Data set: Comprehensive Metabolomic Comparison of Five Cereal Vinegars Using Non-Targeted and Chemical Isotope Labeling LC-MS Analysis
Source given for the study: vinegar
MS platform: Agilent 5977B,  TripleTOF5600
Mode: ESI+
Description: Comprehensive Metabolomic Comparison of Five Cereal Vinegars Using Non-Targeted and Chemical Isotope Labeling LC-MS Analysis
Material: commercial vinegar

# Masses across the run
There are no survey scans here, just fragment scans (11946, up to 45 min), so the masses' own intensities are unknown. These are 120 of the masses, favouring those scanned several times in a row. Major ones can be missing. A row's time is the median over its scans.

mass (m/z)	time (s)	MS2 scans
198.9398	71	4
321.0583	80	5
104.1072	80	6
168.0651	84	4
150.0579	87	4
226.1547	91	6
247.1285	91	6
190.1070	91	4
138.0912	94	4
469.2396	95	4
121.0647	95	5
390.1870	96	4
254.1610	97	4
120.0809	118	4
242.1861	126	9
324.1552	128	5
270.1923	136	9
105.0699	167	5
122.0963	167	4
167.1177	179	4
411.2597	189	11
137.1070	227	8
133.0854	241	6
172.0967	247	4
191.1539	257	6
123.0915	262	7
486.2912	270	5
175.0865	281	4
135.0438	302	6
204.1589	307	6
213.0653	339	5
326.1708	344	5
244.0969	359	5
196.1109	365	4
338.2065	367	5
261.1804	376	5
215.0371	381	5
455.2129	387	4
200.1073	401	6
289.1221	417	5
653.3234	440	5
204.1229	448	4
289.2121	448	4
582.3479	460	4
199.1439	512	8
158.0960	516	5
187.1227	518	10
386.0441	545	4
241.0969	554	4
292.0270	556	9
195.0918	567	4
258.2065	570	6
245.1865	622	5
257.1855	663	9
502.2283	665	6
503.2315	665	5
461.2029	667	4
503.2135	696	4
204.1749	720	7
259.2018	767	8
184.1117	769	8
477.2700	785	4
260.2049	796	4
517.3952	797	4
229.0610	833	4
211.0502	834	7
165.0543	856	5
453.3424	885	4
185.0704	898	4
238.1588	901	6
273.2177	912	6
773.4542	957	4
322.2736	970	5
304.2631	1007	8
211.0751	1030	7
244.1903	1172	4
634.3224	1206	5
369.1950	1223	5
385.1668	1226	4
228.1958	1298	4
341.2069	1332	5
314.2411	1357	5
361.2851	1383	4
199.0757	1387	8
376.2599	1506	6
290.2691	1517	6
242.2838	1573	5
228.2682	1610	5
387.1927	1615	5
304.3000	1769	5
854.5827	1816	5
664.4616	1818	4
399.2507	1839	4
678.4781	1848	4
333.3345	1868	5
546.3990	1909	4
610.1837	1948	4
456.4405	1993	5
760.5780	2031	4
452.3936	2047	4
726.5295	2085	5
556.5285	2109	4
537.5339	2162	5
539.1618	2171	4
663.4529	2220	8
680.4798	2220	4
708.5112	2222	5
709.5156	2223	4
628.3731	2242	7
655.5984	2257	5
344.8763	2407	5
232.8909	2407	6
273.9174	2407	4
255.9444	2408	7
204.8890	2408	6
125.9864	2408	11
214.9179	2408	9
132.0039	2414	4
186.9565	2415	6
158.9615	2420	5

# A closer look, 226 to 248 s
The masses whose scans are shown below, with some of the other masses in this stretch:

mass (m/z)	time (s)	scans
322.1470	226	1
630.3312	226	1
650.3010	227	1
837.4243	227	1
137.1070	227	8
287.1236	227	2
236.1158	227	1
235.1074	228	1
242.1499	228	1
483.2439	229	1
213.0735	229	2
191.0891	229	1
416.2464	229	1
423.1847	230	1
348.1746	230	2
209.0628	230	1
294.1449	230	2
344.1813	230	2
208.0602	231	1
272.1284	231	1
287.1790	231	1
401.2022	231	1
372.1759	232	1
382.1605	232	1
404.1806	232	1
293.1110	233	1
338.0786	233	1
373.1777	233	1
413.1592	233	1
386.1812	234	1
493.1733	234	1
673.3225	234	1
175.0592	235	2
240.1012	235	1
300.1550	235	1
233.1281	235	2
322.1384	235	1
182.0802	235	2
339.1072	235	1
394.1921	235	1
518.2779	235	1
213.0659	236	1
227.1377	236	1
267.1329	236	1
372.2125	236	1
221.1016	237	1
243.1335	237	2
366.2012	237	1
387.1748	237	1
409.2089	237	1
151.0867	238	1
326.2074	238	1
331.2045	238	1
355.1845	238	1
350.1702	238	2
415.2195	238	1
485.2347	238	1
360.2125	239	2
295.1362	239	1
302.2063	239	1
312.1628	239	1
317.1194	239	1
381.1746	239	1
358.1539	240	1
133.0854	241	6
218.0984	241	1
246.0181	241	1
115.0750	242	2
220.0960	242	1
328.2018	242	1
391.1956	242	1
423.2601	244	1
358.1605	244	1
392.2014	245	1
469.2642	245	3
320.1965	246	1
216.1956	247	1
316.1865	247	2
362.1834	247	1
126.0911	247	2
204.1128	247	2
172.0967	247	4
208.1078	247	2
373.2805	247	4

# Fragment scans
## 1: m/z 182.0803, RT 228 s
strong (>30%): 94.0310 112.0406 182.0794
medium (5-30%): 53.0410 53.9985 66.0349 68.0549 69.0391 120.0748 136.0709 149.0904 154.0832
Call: Fragments with one fitting formula: 112.0406 C5H6NO2+.

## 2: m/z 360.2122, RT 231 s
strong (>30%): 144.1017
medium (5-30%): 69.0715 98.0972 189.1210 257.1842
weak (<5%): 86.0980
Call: Ion formula probably C16H30N3O6+. The call may need more than this one scan. Estimated probability 0.77.
Structure candidates for C16H29N3O6 [M+H]+, most likely first:
  Ile-Val-Glu, CCC(C)C(N)C(=O)NC(C(=O)NC(CCC(=O)O)C(=O)O)C(C)C 6%
  Leu-Val-Glu, CC(C)CC(N)C(=O)NC(C(=O)NC(CCC(=O)O)C(=O)O)C(C)C 4%
  Val-Ile-Glu, CCC(C)C(NC(=O)C(N)C(C)C)C(=O)NC(CCC(=O)O)C(=O)O 3%
  not listed 87%

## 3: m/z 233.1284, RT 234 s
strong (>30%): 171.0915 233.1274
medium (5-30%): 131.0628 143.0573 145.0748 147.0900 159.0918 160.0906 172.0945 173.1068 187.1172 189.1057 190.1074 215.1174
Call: C13H17N2O2+; most likely C13H16N2O2 as [M+H]+. No structure assigned.

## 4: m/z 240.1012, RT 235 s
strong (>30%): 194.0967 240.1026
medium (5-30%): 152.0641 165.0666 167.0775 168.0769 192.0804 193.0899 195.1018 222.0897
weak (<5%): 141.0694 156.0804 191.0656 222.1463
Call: Tentative formulas, best first: C15H14NO2+, score 0.94. The first would be C15H13NO2 as [M+H]+. Mass differences fit CH2O2 to 194.0967.

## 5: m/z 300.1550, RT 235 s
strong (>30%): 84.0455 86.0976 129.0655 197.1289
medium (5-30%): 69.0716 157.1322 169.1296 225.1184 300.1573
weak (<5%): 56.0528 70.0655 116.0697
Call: C13H22N3O5+; most likely C13H21N3O5 as [M+H]+. No structure assigned. Estimated probability 0.78.

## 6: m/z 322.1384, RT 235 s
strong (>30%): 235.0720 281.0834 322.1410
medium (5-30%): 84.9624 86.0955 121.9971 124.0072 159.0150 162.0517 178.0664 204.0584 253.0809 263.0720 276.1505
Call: Fragments with one fitting formula: 86.0955 C5H12N+. Often a marker: 86.0955 (leucine or isoleucine immonium); isomers are possible.

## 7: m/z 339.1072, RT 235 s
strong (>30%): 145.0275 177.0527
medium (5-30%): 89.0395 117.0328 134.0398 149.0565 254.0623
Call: Ion formula C16H19O8+; adduct and structure open. This scan alone may not settle the call. Much of the strong signal is not assigned to this ion.

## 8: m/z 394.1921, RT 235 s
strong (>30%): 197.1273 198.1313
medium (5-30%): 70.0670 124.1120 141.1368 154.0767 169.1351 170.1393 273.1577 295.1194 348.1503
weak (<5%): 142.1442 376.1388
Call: Fragments with one fitting formula: 169.1351 C9H17N2O+, 124.1120 C8H14N+.

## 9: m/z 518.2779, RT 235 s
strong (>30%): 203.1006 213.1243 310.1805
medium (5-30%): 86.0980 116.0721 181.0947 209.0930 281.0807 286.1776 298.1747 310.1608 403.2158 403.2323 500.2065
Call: No confident match or formula.

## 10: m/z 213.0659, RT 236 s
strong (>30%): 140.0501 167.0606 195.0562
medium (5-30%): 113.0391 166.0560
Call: Assigned ions: 195.0562 C12H7N2O+, 140.0501 C10H6N+. C12H9N2O2+; most likely C12H8N2O2 as [M+H]+. No structure assigned. Estimated probability 0.99.

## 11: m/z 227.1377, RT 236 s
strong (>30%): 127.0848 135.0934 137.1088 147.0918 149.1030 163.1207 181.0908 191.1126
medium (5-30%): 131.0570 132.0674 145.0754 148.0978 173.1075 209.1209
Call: Mass differences fit 3 H2O to 173.1075.

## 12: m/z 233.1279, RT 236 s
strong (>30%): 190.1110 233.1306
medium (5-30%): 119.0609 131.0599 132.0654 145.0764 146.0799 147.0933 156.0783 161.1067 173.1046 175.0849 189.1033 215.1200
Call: Ion formula C13H17N2O2+; adduct and structure open. This scan alone may not settle the call. Estimated probability 0.92.
Structure candidates for C13H16N2O2 [M+H]+, most likely first:
  Pirmagrel, O=C(O)CCCCCc1cccc2cncn12 19%
  Cc1cccc2c1NC(=O)C1(C)COCC1N2 3%
  not listed 78%

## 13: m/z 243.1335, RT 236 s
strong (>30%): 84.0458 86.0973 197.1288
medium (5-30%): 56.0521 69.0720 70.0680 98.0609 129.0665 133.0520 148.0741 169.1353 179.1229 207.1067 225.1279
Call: Ion formula C11H19N2O4+; adduct and structure open. This scan alone may not settle the call. Estimated probability 0.98.

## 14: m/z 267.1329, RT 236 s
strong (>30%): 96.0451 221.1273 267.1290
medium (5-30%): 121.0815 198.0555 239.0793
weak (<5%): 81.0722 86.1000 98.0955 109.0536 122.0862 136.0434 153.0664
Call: Mass differences fit CH2O2 to 221.1273. Fragments with one fitting formula: 96.0451 C5H6NO+.

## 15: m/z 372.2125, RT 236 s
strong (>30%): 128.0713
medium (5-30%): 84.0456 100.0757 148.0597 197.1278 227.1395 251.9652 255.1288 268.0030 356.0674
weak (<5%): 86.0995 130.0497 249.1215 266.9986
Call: Fragments: 227.1395 C11H19N2O3+, 197.1278 C10H17N2O2+, 128.0713 C6H10NO2+, 100.0757 C5H10NO+. C17H30N3O6+; most likely C17H29N3O6 as [M+H]+. No structure assigned. Estimated probability 0.72.

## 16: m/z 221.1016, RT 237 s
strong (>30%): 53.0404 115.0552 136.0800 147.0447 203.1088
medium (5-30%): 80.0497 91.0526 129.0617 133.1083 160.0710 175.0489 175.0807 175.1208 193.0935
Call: Fragments with one fitting formula: 115.0552 C9H7+, 80.0497 C5H6N+.

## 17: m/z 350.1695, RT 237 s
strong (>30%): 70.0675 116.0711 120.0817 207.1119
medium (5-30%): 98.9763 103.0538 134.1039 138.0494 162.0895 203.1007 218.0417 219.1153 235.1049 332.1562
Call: C17H24N3O5+; most likely C17H23N3O5 as [M+H]+. No structure assigned. Estimated probability 0.80.
Structure candidates for C17H23N3O5 [M+H]+, most likely first:
  Ser-Phe-Pro, NC(CO)C(=O)NC(Cc1ccccc1)C(=O)N1CCCC1C(=O)O 29%
  Phe-Ser-Pro, NC(Cc1ccccc1)C(=O)NC(CO)C(=O)N1CCCC1C(=O)O 26%
  not listed 45%

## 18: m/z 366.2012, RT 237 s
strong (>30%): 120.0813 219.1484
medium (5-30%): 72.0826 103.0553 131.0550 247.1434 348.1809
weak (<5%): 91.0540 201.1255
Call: C18H28N3O5+; most likely C18H27N3O5 as [M+H]+. No structure assigned. Estimated probability 0.96. Likely class: Polypeptides.
Structure candidates for C18H27N3O5 [M+H]+, most likely first:
  Phe-Val-Thr, CC(C)C(NC(=O)C(N)Cc1ccccc1)C(=O)NC(C(=O)O)C(C)O 21%
  Val-Phe-Thr, CC(C)C(N)C(=O)NC(Cc1ccccc1)C(=O)NC(C(=O)O)C(C)O 6%
  not listed 73%

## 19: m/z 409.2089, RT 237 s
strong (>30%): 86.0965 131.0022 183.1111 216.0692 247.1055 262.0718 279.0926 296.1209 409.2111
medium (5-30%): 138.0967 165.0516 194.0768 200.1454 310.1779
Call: Ion formula probably C19H29N4O6+. Estimated probability 0.57.
Structure candidates for C19H28N4O6 [M+H]+, most likely first:
  Leu-Asn-Tyr, CC(C)CC(N)C(=O)NC(CC(N)=O)C(=O)NC(Cc1ccc(O)cc1)C(=O)O 19%
  Ile-Asn-Tyr, CCC(C)C(N)C(=O)NC(CC(N)=O)C(=O)NC(Cc1ccc(O)cc1)C(=O)O 12%
  Asn-Leu-Tyr, CC(C)CC(NC(=O)C(N)CC(N)=O)C(=O)NC(Cc1ccc(O)cc1)C(=O)O 4%
  not listed 65%

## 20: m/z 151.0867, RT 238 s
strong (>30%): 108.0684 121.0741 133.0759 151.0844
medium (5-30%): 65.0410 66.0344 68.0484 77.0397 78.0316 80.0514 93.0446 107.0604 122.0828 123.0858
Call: Ion formula C8H11N2O+; adduct and structure open.

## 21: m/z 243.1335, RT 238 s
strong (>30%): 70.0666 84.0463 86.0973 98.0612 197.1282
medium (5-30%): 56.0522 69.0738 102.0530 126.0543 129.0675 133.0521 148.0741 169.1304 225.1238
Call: Assigned ions: 225.1238 C11H17N2O3+, 197.1282 C10H17N2O2+, 126.0543 C6H8NO2+, 98.0612 C5H8NO+, 86.0973 C5H12N+. C11H19N2O4+; most likely C11H18N2O4 as [M+H]+. No structure assigned. Estimated probability 0.92.
Structure candidates for C11H18N2O4 [M+H]+, most likely first:
  3-(5-butan-2-yl-3,6-dioxopiperazin-2-yl)propanoic acid, CCC(C)C1NC(=O)C(CCC(=O)O)NC1=O 8%
  CC(C)CC1NC(=O)C(CCC(=O)O)NC1=O 6%
  not listed 86%

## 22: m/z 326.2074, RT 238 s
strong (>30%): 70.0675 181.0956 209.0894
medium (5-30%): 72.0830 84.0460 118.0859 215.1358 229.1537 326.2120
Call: Ion formula probably C16H28N3O4+. This scan alone may not settle the call. Much of the strong signal is not assigned to this ion.

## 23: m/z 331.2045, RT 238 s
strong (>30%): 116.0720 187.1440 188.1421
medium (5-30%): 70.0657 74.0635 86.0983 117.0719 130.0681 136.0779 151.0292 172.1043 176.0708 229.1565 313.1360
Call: Tentatively Ile-Thr-Pro, CCC(C)C(N)C(=O)NC(C(=O)N1CCCC1C(=O)O)C(C)O or a related isomer (C15H27N3O5, [M+H]+). Estimated probability 0.51. Likely class: Carboxylic acids and derivatives. What was isolated is the M+1 isotope of that ion.

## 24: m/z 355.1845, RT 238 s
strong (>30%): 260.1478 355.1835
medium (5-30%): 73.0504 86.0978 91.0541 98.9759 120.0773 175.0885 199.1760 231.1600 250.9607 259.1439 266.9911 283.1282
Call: Fragments with one fitting formula: 91.0541 C7H7+, 86.0978 C5H12N+. Often a marker: 91.0541 (benzyl or tropylium), 86.0978 (leucine or isoleucine immonium); isomers are possible.

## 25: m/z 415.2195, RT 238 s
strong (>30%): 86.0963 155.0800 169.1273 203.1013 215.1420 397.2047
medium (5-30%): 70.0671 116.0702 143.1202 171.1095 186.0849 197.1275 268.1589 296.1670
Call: Fragments with one fitting formula: 116.0702 C5H10NO2+, 86.0963 C5H12N+. Often a marker: 86.0963 (leucine or isoleucine immonium); isomers are possible.

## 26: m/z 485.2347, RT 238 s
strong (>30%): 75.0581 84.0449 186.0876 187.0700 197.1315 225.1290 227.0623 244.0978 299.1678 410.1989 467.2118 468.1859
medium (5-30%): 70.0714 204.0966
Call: Ion formula probably C20H33N6O8+. The call may need more than this one scan. Estimated probability 0.69.

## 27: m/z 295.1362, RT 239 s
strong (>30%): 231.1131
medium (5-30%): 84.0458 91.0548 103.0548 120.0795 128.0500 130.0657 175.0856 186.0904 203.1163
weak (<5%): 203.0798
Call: Fragments with one fitting formula: 103.0548 C8H7+, 91.0548 C7H7+. Often a marker: 91.0548 (benzyl or tropylium); isomers are possible.

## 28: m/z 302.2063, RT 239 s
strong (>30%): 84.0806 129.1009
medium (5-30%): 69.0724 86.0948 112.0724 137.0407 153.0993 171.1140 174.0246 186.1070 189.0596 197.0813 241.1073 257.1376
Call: Fragments with one fitting formula: 84.0806 C5H10N+. Often a marker: 84.0806 (lysine or pipecolate immonium); isomers are possible.

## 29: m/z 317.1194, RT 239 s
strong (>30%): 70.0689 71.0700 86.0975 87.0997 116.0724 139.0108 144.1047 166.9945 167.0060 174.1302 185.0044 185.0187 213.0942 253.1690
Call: Fragments with one fitting formula: 86.0975 C5H12N+. Often a marker: 86.0975 (leucine or isoleucine immonium); isomers are possible.

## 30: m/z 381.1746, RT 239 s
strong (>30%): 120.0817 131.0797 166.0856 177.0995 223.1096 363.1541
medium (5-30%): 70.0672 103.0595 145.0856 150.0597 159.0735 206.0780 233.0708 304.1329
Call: Fragment formulas: 233.0708 C15H9N2O+, 223.1096 C11H15N2O3+, 206.0780 C6H12N3O5+, 177.0995 C5H13N4O3+, 145.0856 C7H13O3+, 120.0817 C8H10N+. Ion formula probably C17H25N4O6+. Estimated probability 0.57.
Structure candidates for C17H24N4O6 [M+H]+, most likely first:
  CC(NC(=O)C(N)CO)C(=O)NCC(=O)NC(Cc1ccccc1)C(=O)O 10%
  CC(O)C(N)C(=O)NCC(=O)NCC(=O)NC(Cc1ccccc1)C(=O)O (in silico) 4%
  not listed 86%

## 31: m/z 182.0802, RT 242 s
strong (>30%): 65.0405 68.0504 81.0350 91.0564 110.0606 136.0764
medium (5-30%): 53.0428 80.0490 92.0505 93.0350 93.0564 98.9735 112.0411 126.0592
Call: Ion formula probably C9H12NO3+. The call may need more than this one scan.

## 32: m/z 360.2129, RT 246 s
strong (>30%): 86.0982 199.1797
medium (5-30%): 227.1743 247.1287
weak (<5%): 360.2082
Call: Ion formula probably C16H30N3O6+. The call may need more than this one scan. Estimated probability 0.73.

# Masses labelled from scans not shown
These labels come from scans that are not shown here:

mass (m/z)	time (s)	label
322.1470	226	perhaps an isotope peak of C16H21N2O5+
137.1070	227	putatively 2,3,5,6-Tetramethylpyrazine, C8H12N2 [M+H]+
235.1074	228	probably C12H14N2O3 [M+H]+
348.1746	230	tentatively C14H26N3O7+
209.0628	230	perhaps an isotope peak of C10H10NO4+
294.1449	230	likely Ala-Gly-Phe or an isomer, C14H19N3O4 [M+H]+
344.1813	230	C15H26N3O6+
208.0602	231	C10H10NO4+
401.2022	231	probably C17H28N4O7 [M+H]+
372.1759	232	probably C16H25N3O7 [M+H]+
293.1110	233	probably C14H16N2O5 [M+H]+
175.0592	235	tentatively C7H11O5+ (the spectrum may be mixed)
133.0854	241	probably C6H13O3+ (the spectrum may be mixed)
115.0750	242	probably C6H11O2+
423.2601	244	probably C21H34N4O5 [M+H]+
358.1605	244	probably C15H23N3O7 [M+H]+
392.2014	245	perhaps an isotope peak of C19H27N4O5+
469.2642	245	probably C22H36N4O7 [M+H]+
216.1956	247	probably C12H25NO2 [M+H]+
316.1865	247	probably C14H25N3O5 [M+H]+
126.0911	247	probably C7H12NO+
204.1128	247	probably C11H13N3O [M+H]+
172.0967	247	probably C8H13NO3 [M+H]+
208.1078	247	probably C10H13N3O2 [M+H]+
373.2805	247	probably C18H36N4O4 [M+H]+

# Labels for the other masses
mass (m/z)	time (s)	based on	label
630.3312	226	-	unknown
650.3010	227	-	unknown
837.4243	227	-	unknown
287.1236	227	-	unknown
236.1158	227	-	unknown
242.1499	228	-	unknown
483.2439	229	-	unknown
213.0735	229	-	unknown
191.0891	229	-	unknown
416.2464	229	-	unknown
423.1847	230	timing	probably [M+Na]+ of the molecule that gives 401.2022 (C17H28N4O7)
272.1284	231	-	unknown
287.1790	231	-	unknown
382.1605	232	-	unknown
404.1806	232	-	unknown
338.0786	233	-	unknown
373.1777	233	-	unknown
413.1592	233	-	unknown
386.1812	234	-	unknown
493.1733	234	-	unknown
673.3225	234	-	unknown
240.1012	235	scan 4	unknown
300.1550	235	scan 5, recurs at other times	probably C13H21N3O5 [M+H]+ (perhaps background, or a peak's tail)
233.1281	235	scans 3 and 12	probably C13H16N2O2 [M+H]+
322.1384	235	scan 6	unknown
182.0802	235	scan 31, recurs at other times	tentatively C9H12NO3+ (perhaps background, or a peak's tail)
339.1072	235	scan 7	probably C16H19O8+ (the spectrum may be mixed)
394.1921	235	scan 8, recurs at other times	unknown (perhaps background, or a peak's tail)
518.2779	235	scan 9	unknown
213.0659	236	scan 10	probably C12H8N2O2 [M+H]+
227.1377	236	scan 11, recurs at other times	unknown (perhaps background, or a peak's tail)
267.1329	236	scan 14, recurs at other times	unknown (perhaps background, or a peak's tail)
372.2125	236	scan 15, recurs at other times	probably C17H29N3O6 [M+H]+ (perhaps background, or a peak's tail)
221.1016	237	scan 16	unknown
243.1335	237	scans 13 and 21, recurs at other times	probably C11H18N2O4 [M+H]+ (perhaps background, or a peak's tail)
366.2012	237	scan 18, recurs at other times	probably C18H27N3O5 [M+H]+ (perhaps background, or a peak's tail)
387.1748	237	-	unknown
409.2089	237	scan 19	tentatively C19H29N4O6+
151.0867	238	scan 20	probably C8H11N2O+
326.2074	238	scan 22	tentatively C16H28N3O4+ (the spectrum may be mixed)
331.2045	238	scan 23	perhaps an isotope peak of C15H28N3O5+
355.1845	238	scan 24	unknown
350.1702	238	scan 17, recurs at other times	probably C17H23N3O5 [M+H]+ (perhaps background, or a peak's tail)
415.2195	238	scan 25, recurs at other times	unknown (perhaps background, or a peak's tail)
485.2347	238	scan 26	tentatively C20H33N6O8+
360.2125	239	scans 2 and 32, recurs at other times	tentatively C16H30N3O6+ (perhaps background, or a peak's tail)
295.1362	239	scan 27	unknown
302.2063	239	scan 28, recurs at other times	unknown (perhaps background, or a peak's tail)
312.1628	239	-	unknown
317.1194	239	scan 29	unknown
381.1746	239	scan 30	tentatively C17H25N4O6+
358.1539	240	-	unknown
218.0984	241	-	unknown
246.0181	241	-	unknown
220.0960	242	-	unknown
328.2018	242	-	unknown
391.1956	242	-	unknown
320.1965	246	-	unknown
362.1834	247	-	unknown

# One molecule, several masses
- At 231 s, 2 masses probably come from one molecule, C17H28N4O7: 401.2022 [M+H]+ and 423.1847 [M+Na]+.